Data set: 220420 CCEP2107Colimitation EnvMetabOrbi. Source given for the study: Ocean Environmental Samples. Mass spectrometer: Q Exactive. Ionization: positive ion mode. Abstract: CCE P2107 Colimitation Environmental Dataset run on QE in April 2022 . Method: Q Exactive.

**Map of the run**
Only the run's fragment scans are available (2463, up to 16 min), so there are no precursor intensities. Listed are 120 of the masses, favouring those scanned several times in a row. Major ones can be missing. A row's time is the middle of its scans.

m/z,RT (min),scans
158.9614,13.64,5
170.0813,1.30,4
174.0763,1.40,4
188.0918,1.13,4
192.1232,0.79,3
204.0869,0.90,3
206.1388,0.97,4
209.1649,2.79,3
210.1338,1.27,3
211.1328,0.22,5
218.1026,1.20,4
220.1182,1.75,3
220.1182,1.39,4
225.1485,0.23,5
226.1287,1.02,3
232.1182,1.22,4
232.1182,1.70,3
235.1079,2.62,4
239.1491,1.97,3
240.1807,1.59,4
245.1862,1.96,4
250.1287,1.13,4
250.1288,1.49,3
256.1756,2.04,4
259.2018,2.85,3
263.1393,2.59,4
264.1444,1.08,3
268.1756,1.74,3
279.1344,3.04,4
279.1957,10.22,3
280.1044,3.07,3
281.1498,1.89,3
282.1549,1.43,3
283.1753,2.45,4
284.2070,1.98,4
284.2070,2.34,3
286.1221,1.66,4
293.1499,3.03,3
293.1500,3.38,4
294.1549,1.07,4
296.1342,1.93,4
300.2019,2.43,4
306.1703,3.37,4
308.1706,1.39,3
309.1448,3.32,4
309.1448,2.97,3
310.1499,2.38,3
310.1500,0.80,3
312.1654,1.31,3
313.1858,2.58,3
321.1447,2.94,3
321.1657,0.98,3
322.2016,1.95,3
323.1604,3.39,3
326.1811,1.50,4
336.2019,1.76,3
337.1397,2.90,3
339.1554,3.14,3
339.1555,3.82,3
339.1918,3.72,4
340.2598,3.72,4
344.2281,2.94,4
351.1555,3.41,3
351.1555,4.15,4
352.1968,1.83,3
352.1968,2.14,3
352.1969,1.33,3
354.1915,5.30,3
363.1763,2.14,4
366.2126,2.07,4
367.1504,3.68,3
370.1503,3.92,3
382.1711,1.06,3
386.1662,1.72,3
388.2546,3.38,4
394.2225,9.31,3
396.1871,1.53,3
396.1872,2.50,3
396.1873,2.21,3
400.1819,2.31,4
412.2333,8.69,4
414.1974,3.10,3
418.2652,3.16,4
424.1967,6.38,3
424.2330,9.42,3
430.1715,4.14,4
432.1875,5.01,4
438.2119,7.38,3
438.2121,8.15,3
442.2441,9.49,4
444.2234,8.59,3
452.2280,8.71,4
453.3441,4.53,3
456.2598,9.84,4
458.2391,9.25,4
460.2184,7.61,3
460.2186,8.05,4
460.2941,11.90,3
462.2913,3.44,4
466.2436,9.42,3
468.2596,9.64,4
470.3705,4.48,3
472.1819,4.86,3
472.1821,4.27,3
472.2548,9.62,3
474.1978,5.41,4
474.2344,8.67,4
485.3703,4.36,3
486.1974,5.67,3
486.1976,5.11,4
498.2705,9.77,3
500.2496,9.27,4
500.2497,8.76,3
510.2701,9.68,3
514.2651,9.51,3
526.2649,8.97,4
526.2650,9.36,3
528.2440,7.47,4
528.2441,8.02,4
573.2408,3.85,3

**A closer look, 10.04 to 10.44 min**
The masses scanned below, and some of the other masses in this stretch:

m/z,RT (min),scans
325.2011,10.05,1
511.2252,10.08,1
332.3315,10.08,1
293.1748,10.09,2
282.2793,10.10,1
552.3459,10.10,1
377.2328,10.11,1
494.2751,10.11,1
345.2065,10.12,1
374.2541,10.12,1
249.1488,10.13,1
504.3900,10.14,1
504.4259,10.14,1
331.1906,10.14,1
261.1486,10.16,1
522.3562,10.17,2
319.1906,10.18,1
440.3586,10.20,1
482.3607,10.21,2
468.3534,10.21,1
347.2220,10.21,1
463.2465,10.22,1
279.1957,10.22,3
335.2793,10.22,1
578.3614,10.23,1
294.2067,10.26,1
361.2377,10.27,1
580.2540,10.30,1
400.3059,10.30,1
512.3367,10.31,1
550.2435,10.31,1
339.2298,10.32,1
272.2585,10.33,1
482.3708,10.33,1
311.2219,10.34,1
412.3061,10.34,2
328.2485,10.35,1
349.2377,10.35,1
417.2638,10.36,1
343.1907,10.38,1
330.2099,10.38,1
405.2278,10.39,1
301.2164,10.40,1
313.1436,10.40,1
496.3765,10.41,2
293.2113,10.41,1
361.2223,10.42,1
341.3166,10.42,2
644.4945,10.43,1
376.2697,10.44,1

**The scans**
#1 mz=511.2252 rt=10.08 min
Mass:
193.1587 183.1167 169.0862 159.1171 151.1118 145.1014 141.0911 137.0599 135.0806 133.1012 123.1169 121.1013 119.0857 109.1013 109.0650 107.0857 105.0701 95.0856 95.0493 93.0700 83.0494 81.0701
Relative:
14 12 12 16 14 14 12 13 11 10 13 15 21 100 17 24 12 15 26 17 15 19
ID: Best ion formula, uncertain: C29H36O6P+. This scan alone may not settle the call. Confidence 0.76.
Peaks: 81.0701: C6H9+; 83.0494: C5H7O+; 93.0700: C7H9+; 95.0493: C6H7O+; 95.0856: C7H11+; 105.0701: C8H9+; 107.0857: C8H11+; 109.0650: C7H9O+; 109.1013: C8H13+; 119.0857: C9H11+; 121.1013: C9H13+; 123.1169: C9H15+; 133.1012: C10H13+; 135.0806: C9H11O+; 137.0599: C8H9O2+; 141.0911: C8H13O2+; 145.1014: C11H13+; 151.1118: C10H15O+; 159.1171: C12H15+; 169.0862: C9H13O3+; 183.1167: C14H15+; 193.1587: C13H21O+

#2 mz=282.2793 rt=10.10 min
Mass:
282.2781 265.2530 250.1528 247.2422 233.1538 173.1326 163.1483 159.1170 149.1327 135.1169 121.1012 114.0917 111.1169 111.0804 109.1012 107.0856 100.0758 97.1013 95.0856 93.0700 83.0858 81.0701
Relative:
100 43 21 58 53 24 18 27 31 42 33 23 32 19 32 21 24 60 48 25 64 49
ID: A weak lead: FA 18:1 amide, C18H35NO, [M+H]+. Confidence 0.51.
Peaks: 81.0701: C6H9+; 83.0858: C6H11+; 93.0700: C7H9+; 95.0856: C7H11+; 97.1013: C7H13+; 100.0758: C5H10NO+; 107.0856: C8H11+; 109.1012: C8H13+; 111.0804: C7H11O+; 111.1169: C8H15+; 114.0917: C6H12NO+; 121.1012: C9H13+; 135.1169: C10H15+; 149.1327: C11H17+; 247.2422: C18H31+ loss of H2O + NH3; 265.2530: C18H33O+ loss of NH3; 282.2781: C18H36NO+ precursor

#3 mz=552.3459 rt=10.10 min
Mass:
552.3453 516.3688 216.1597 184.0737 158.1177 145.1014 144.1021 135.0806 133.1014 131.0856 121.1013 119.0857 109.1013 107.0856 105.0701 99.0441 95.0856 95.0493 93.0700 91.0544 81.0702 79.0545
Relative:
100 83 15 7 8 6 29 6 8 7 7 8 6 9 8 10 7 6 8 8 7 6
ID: Best ion formula, uncertain: C30H51NO6P+. Another ion of the same compound would help confirm this.

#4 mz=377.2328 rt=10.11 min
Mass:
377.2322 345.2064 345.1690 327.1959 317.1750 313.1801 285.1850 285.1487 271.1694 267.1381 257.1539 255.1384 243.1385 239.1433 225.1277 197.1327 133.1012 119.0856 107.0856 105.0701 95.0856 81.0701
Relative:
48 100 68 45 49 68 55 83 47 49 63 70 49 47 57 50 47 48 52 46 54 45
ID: Ion C22H33O5+, likely [M+H]+ of C22H32O5; structure open. Confidence 0.71.
Peaks: 81.0701: C6H9+; 95.0856: C7H11+; 105.0701: C8H9+; 107.0856: C8H11+; 119.0856: C9H11+; 133.1012: C10H13+; 197.1327: C15H17+; 243.1385: C16H19O2+; 257.1539: C17H21O2+; 271.1694: C18H23O2+; 285.1850: C19H25O2+ loss of C3H8O3; 313.1801: C20H25O3+; 317.1750: C19H25O4+ loss of C3H8O; 327.1959: C21H27O3+; 345.2064: C21H29O4+ loss of CH4O; 377.2322: C22H33O5+ precursor

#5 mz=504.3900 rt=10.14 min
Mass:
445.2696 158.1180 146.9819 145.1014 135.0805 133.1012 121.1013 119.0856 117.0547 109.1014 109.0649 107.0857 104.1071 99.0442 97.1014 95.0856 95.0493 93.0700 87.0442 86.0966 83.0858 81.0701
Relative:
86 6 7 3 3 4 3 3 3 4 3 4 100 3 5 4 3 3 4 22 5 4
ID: Low-mass fragments fit 158.1180 C8H16NO2+, 104.1071 C5H14NO+, 86.0966 C5H12N+. Often a marker: 104.1071 (choline), 86.0966 (leucine or isoleucine immonium); isomers are possible.

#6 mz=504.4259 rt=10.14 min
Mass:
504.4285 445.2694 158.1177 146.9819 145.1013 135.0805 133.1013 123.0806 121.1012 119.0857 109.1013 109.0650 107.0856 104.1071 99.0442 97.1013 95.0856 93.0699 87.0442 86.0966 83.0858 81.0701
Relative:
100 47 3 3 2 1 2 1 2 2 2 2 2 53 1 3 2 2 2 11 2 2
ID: Low-mass fragments fit 158.1177 C8H16NO2+, 104.1071 C5H14NO+, 86.0966 C5H12N+. Often a marker: 104.1071 (choline), 86.0966 (leucine or isoleucine immonium); isomers are possible.

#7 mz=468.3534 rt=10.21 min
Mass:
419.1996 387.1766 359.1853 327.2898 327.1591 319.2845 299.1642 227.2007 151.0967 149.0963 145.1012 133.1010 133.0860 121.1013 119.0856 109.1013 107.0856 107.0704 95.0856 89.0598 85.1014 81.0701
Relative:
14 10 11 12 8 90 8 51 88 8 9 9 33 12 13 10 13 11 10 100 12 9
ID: Ion C23H50NO8+, likely [M+NH4]+ of C23H46O8; structure open. Confidence 0.92.
Peaks: 81.0701: C6H9+; 85.1014: C6H13+; 89.0598: C4H9O2+; 95.0856: C7H11+; 107.0704: C4H11O3+; 107.0856: C8H11+; 109.1013: C8H13+; 119.0856: C9H11+; 121.1013: C9H13+; 133.0860: C6H13O3+; 133.1010: C10H13+; 145.1012: C11H13+; 149.0963: C10H13O+; 151.0967: C6H15O4+; 227.2007: C14H27O2+; 319.2845: C18H39O4+; 327.2898: C20H39O3+

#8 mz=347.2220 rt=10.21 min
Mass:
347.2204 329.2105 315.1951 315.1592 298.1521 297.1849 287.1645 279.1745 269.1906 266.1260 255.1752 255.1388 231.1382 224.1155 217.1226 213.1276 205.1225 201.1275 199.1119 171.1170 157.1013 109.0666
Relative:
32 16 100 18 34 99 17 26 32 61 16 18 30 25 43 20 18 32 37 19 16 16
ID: Ion C21H31O4+, likely [M+H]+ of C21H30O4; structure open. Confidence 0.71.
Possible structures for C21H30O4 [M+H]+ (probability): CCCCCC(=O)C=CC1=C(CC=CCCCC(=O)OC)C(=O)CC1 (in silico): 10%; CCCCCC(=O)C=CC1C(=O)C=CC1CC=CCCCC(=O)OC (in silico): 3%; something else: 87%
Peaks: 157.1013: C12H13+; 171.1170: C13H15+; 199.1119: C14H15O+; 201.1275: C14H17O+; 205.1225: C13H17O2+; 213.1276: C15H17O+; 217.1226: C14H17O2+; 231.1382: C15H19O2+; 255.1752: C18H23O+ loss of C3H8O3; 269.1906: C19H25O+ loss of C2H6O3; 279.1745: C20H23O+; 287.1645: C18H23O3+ loss of C3H8O; 297.1849: C20H25O2+; 315.1951: C20H27O3+ loss of CH4O; 329.2105: C21H29O3+ loss of H2O; 347.2204: C21H31O4+ precursor

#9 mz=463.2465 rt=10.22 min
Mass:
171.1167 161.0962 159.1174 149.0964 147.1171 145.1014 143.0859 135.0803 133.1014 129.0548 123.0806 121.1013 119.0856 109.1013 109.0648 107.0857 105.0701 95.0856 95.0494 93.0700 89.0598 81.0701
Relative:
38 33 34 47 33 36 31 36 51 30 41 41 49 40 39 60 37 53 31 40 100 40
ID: Ion C24H40KO6+, likely [M+K]+ of C24H40O6; structure open. Confidence 0.85.
Peaks: 81.0701: C6H9+; 93.0700: C7H9+; 95.0494: C6H7O+; 95.0856: C7H11+; 105.0701: C8H9+; 107.0857: C8H11+; 109.0648: C7H9O+; 109.1013: C8H13+; 119.0856: C9H11+; 121.1013: C9H13+; 123.0806: C8H11O+; 129.0548: C6H9O3+; 133.1014: C10H13+; 135.0803: C9H11O+; 143.0859: C11H11+; 145.1014: C11H13+; 147.1171: C11H15+; 149.0964: C10H13O+; 159.1174: C12H15+; 161.0962: C11H13O+; 171.1167: C13H15+

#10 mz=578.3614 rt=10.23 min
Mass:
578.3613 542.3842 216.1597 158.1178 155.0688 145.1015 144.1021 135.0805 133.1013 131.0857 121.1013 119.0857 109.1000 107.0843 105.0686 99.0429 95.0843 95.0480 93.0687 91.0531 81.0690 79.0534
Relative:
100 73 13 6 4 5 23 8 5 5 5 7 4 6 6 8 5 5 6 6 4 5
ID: Losses from the precursor: HCl to 542.3842. Low-mass fragments fit 158.1178 C8H16NO2+, 145.1015 C11H13+, 144.1021 C7H14NO2+, 135.0805 C9H11O+, 133.1013 C10H13+, 131.0857 C10H11+, 121.1013 C9H13+, 119.0857 C9H11+.

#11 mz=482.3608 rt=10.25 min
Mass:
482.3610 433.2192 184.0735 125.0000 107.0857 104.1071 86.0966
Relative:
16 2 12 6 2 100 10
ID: Likely the lipid LPC O-16:0 (C24H52NO6P, [M+H]+). Confidence 0.82.
Peaks: 86.0966: C5H12N+; 104.1071: C5H14NO+; 125.0000: C2H6O4P+; 184.0735: C5H15NO4P+; 482.3610: C24H53NO6P+ precursor

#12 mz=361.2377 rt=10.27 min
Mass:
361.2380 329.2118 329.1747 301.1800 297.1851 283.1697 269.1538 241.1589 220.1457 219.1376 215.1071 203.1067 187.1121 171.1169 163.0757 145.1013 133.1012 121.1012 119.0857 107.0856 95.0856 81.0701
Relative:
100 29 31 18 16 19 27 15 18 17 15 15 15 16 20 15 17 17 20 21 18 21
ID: Ion formula C22H33O4+; adduct and structure open. Confidence 0.94.
Peaks: 81.0701: C6H9+; 95.0856: C7H11+; 107.0856: C8H11+; 119.0857: C9H11+; 121.1012: C9H13+; 133.1012: C10H13+; 145.1013: C11H13+; 163.0757: C10H11O2+; 171.1169: C13H15+; 187.1121: C13H15O+; 203.1067: C13H15O2+; 215.1071: C14H15O2+; 219.1376: C14H19O2+; 220.1457: C14H20O2+•; 241.1589: C17H21O+; 283.1697: C19H23O2+; 297.1851: C20H25O2+; 301.1800: C19H25O3+ loss of C3H8O; 329.2118: C21H29O3+ loss of CH4O; 361.2380: C22H33O4+ precursor

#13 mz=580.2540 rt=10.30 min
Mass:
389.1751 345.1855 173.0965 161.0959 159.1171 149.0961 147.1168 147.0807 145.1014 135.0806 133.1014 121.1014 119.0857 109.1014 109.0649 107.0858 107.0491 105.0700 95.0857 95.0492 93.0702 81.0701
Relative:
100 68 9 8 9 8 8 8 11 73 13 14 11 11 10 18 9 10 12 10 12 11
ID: Low-mass fragments fit 161.0959 C11H13O+, 159.1171 C12H15+, 149.0961 C10H13O+, 147.1168 C11H15+, 145.1014 C11H13+, 135.0806 C9H11O+, 133.1014 C10H13+, 121.1014 C9H13+, 119.0857 C9H11+, 109.1014 C8H13+, 109.0649 C7H9O+, 107.0858 C8H11+, 107.0491 C7H7O+, 105.0700 C8H9+, 95.0857 C7H11+, 95.0492 C6H7O+, 93.0702 C7H9+, 81.0701 C6H9+. Ranked ion formulas (unconfirmed): C32H38NO9+ 0.47.

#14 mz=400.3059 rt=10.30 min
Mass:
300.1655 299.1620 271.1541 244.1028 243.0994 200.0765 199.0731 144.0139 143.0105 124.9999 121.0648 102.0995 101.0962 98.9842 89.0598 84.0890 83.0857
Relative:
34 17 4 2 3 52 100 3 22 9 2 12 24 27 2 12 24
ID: Ion C22H42NO5+, likely [M+NH4]+ of C22H38O5; structure open. Some main peaks are unassigned, so the spectrum may be mixed.

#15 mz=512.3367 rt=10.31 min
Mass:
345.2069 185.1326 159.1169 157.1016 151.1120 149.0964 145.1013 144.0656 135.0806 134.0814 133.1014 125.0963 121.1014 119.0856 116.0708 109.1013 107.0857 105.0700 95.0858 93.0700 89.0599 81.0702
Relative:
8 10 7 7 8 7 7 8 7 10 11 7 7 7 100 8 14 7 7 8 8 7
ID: Ranked ion formulas (unconfirmed): C31H46NO5+ 0.54. Under C31H46NO5+: fragment formulas: 345.2069 C21H29O4+, 185.1326 C14H17+, 159.1169 C12H15+, 157.1016 C12H13+, 151.1120 C10H15O+, 149.0964 C10H13O+, 145.1013 C11H13+, 144.0656 C6H10NO3+, 135.0806 C9H11O+, 134.0814 C5H12NO3+, 133.1014 C10H13+, 125.0963 C8H13O+, 121.1014 C9H13+, 119.0856 C9H11+, 116.0708 C5H10NO2+, 109.1013 C8H13+, 107.0857 C8H11+, 105.0700 C8H9+, 95.0858 C7H11+, 93.0700 C7H9+, 81.0702 C6H9+.

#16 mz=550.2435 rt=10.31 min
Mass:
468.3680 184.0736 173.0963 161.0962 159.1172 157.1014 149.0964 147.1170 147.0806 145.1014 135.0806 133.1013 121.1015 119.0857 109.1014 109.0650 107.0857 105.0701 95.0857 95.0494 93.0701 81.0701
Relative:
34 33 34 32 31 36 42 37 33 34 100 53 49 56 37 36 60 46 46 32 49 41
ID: Ranked ion formulas (unconfirmed): C31H36NO8+ 0.65. Under C31H36NO8+: fragments: 173.0963 C12H13O+, 161.0962 C11H13O+, 159.1172 C12H15+, 157.1014 C12H13+, 149.0964 C10H13O+, 147.1170 C11H15+, 147.0806 C10H11O+, 145.1014 C11H13+, 135.0806 C9H11O+, 133.1013 C10H13+, 121.1015 C9H13+, 119.0857 C9H11+, 109.1014 C8H13+, 109.0650 C7H9O+, 107.0857 C8H11+, 105.0701 C8H9+, 95.0857 C7H11+, 95.0494 C6H7O+, 93.0701 C7H9+, 81.0701 C6H9+.

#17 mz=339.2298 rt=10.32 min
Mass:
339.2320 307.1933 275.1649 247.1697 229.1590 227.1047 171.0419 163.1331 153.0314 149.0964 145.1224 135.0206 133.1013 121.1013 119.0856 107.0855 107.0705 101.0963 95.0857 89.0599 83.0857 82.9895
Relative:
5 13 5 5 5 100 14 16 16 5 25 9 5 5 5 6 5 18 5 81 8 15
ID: Best ion formula, uncertain: C16H36O5P+. Confidence 0.88. Class: Organooxygen compounds.
Peaks: 82.9895: H4O3P+; 83.0857: C6H11+; 89.0599: C4H9O2+; 95.0857: C7H11+; 101.0963: C6H13O+; 107.0855: C8H11+; 119.0856: C9H11+; 121.1013: C9H13+; 133.1013: C10H13+; 135.0206: C4H8O3P+; 145.1224: C8H17O2+; 149.0964: C10H13O+; 153.0314: C4H10O4P+; 171.0419: C4H12O5P+; 227.1047: C8H20O5P+; 339.2320: C16H36O5P+ precursor

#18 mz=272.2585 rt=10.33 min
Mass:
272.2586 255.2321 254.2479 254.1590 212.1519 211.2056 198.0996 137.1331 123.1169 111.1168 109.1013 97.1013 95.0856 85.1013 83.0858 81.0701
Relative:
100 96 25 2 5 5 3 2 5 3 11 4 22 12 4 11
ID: C16H33NO2, [M+H]+: Myristoyl Ethanolamide or an isomer (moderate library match). CCCCCCCCCCCCCC(=O)NCCO Chain, branch and double-bond positions are not determined. (Organonitrogen compounds).
Peaks: 81.0701: C6H9+; 83.0858: C6H11+; 85.1013: C6H13+; 95.0856: C7H11+; 97.1013: C7H13+; 109.1013: C8H13+; 111.1168: C8H15+; 123.1169: C9H15+; 211.2056: C14H27O+ loss of C2H7NO; 254.2479: C16H32NO+ loss of H2O; 255.2321: C16H31O2+ loss of NH3; 272.2586: C16H34NO2+ precursor

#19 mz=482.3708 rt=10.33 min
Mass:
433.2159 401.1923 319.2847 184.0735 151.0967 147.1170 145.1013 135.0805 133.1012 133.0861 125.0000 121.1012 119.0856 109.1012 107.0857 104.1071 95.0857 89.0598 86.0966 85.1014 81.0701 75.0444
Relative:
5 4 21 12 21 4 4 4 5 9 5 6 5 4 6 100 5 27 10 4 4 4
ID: Low-mass fragments fit 151.0967 C6H15O4+, 133.1012 C10H13+, 133.0861 C6H13O3+, 121.1012 C9H13+, 119.0856 C9H11+, 107.0857 C8H11+, 104.1071 C5H14NO+, 89.0598 C4H9O2+, 86.0966 C5H12N+. Often a marker: 104.1071 (choline), 89.0598 (polyethylene glycol unit); isomers are possible.

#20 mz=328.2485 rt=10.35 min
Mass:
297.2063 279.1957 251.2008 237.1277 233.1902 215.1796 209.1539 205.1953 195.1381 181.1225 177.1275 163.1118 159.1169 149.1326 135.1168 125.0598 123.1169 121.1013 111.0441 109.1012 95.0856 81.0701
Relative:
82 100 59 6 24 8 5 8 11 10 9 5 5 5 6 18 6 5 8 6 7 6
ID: Ion formula C18H34NO4+; adduct and structure open. Confidence 1.00.
Peaks: 81.0701: C6H9+; 95.0856: C7H11+; 109.1012: C8H13+; 111.0441: C6H7O2+; 121.1013: C9H13+; 123.1169: C9H15+; 125.0598: C7H9O2+; 135.1168: C10H15+; 149.1326: C11H17+; 159.1169: C12H15+; 163.1118: C11H15O+; 177.1275: C12H17O+; 181.1225: C11H17O2+; 195.1381: C12H19O2+; 205.1953: C15H25+; 209.1539: C13H21O2+; 215.1796: C16H23+; 233.1902: C16H25O+; 251.2008: C16H27O2+ loss of C2H7NO2; 279.1957: C17H27O3+; 297.2063: C17H29O4+ loss of CH5N

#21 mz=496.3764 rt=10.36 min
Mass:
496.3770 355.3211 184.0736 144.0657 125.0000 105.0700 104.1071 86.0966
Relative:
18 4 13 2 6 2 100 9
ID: Likely the lipid LPC O-17:0 (C25H54NO6P, [M+H]+). Confidence 0.79.
Peaks: 86.0966: C5H12N+; 104.1071: C5H14NO+; 125.0000: C2H6O4P+; 184.0736: C5H15NO4P+; 496.3770: C25H55NO6P+ precursor

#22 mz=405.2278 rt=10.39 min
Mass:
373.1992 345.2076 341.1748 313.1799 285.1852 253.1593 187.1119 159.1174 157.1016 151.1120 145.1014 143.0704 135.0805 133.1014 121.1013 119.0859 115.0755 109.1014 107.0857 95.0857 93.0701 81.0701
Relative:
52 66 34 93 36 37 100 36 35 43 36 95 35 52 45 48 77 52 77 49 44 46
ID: Ion formula C23H33O6+; adduct and structure open. Confidence 0.97.
Peaks: 81.0701: C6H9+; 93.0701: C7H9+; 95.0857: C7H11+; 107.0857: C8H11+; 109.1014: C8H13+; 115.0755: C6H11O2+; 119.0859: C9H11+; 121.1013: C9H13+; 133.1014: C10H13+; 135.0805: C9H11O+; 143.0704: C7H11O3+; 145.1014: C11H13+; 151.1120: C10H15O+; 157.1016: C12H13+; 159.1174: C12H15+; 187.1119: C13H15O+; 253.1593: C18H21O+; 285.1852: C19H25O2+; 313.1799: C20H25O3+ loss of C3H8O3; 341.1748: C21H25O4+

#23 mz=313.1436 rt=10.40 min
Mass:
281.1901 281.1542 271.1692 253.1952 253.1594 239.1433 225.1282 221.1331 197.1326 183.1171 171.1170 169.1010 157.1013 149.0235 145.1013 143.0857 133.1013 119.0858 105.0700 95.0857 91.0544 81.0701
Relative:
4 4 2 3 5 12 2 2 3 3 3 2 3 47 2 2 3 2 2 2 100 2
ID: Ion formula C19H21O4+; adduct and structure open. Confidence 1.00. Class: Benzene and substituted derivatives.
Peaks: 91.0544: C7H7+; 149.0235: C8H5O3+; 239.1433: C17H19O+ loss of C2H2O3

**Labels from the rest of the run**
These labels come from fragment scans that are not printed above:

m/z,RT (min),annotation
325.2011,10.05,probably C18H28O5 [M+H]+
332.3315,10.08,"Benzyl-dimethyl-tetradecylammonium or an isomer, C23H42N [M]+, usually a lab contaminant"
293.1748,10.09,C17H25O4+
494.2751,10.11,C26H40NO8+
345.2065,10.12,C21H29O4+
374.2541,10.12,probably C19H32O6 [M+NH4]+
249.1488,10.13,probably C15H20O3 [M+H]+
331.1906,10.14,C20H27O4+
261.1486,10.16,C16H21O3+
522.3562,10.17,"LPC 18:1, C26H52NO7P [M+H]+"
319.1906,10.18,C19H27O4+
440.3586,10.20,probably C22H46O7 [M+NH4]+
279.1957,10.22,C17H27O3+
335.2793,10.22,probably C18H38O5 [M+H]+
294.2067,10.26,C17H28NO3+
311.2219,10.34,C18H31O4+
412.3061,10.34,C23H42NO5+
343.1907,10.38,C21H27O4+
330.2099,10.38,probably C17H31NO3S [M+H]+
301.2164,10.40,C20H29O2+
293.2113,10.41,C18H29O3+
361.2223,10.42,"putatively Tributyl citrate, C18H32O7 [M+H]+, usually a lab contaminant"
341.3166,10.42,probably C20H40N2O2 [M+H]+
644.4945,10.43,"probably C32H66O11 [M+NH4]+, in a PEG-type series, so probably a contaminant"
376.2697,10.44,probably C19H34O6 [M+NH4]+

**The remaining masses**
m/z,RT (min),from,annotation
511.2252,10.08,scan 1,tentatively C29H36O6P+
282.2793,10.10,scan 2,"tentatively FA 18:1 amide, C18H35NO [M+H]+, usually a lab contaminant"
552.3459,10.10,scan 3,tentatively C30H51NO6P+
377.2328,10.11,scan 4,probably C22H32O5 [M+H]+
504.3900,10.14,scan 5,not assigned
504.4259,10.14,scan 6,not assigned
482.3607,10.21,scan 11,"likely LPC O-16:0, C24H52NO6P [M+H]+"
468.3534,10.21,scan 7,probably C23H46O8 [M+NH4]+
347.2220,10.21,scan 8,probably C21H30O4 [M+H]+
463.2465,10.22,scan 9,probably C24H40O6 [M+K]+
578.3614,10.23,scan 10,not assigned
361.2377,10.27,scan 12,C22H33O4+
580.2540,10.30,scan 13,not assigned
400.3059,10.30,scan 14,probably C22H38O5 [M+NH4]+ (the spectrum may be mixed)
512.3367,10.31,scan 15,not assigned
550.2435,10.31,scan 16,not assigned
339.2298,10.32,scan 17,tentatively C16H36O5P+
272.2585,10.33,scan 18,"tentatively Myristoyl Ethanolamide or an isomer, C16H33NO2 [M+H]+"
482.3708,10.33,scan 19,not assigned
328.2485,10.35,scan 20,C18H34NO4+
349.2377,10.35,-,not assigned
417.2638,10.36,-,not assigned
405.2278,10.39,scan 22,C23H33O6+
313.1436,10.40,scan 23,C19H21O4+
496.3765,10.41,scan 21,"likely LPC O-17:0, C25H54NO6P [M+H]+"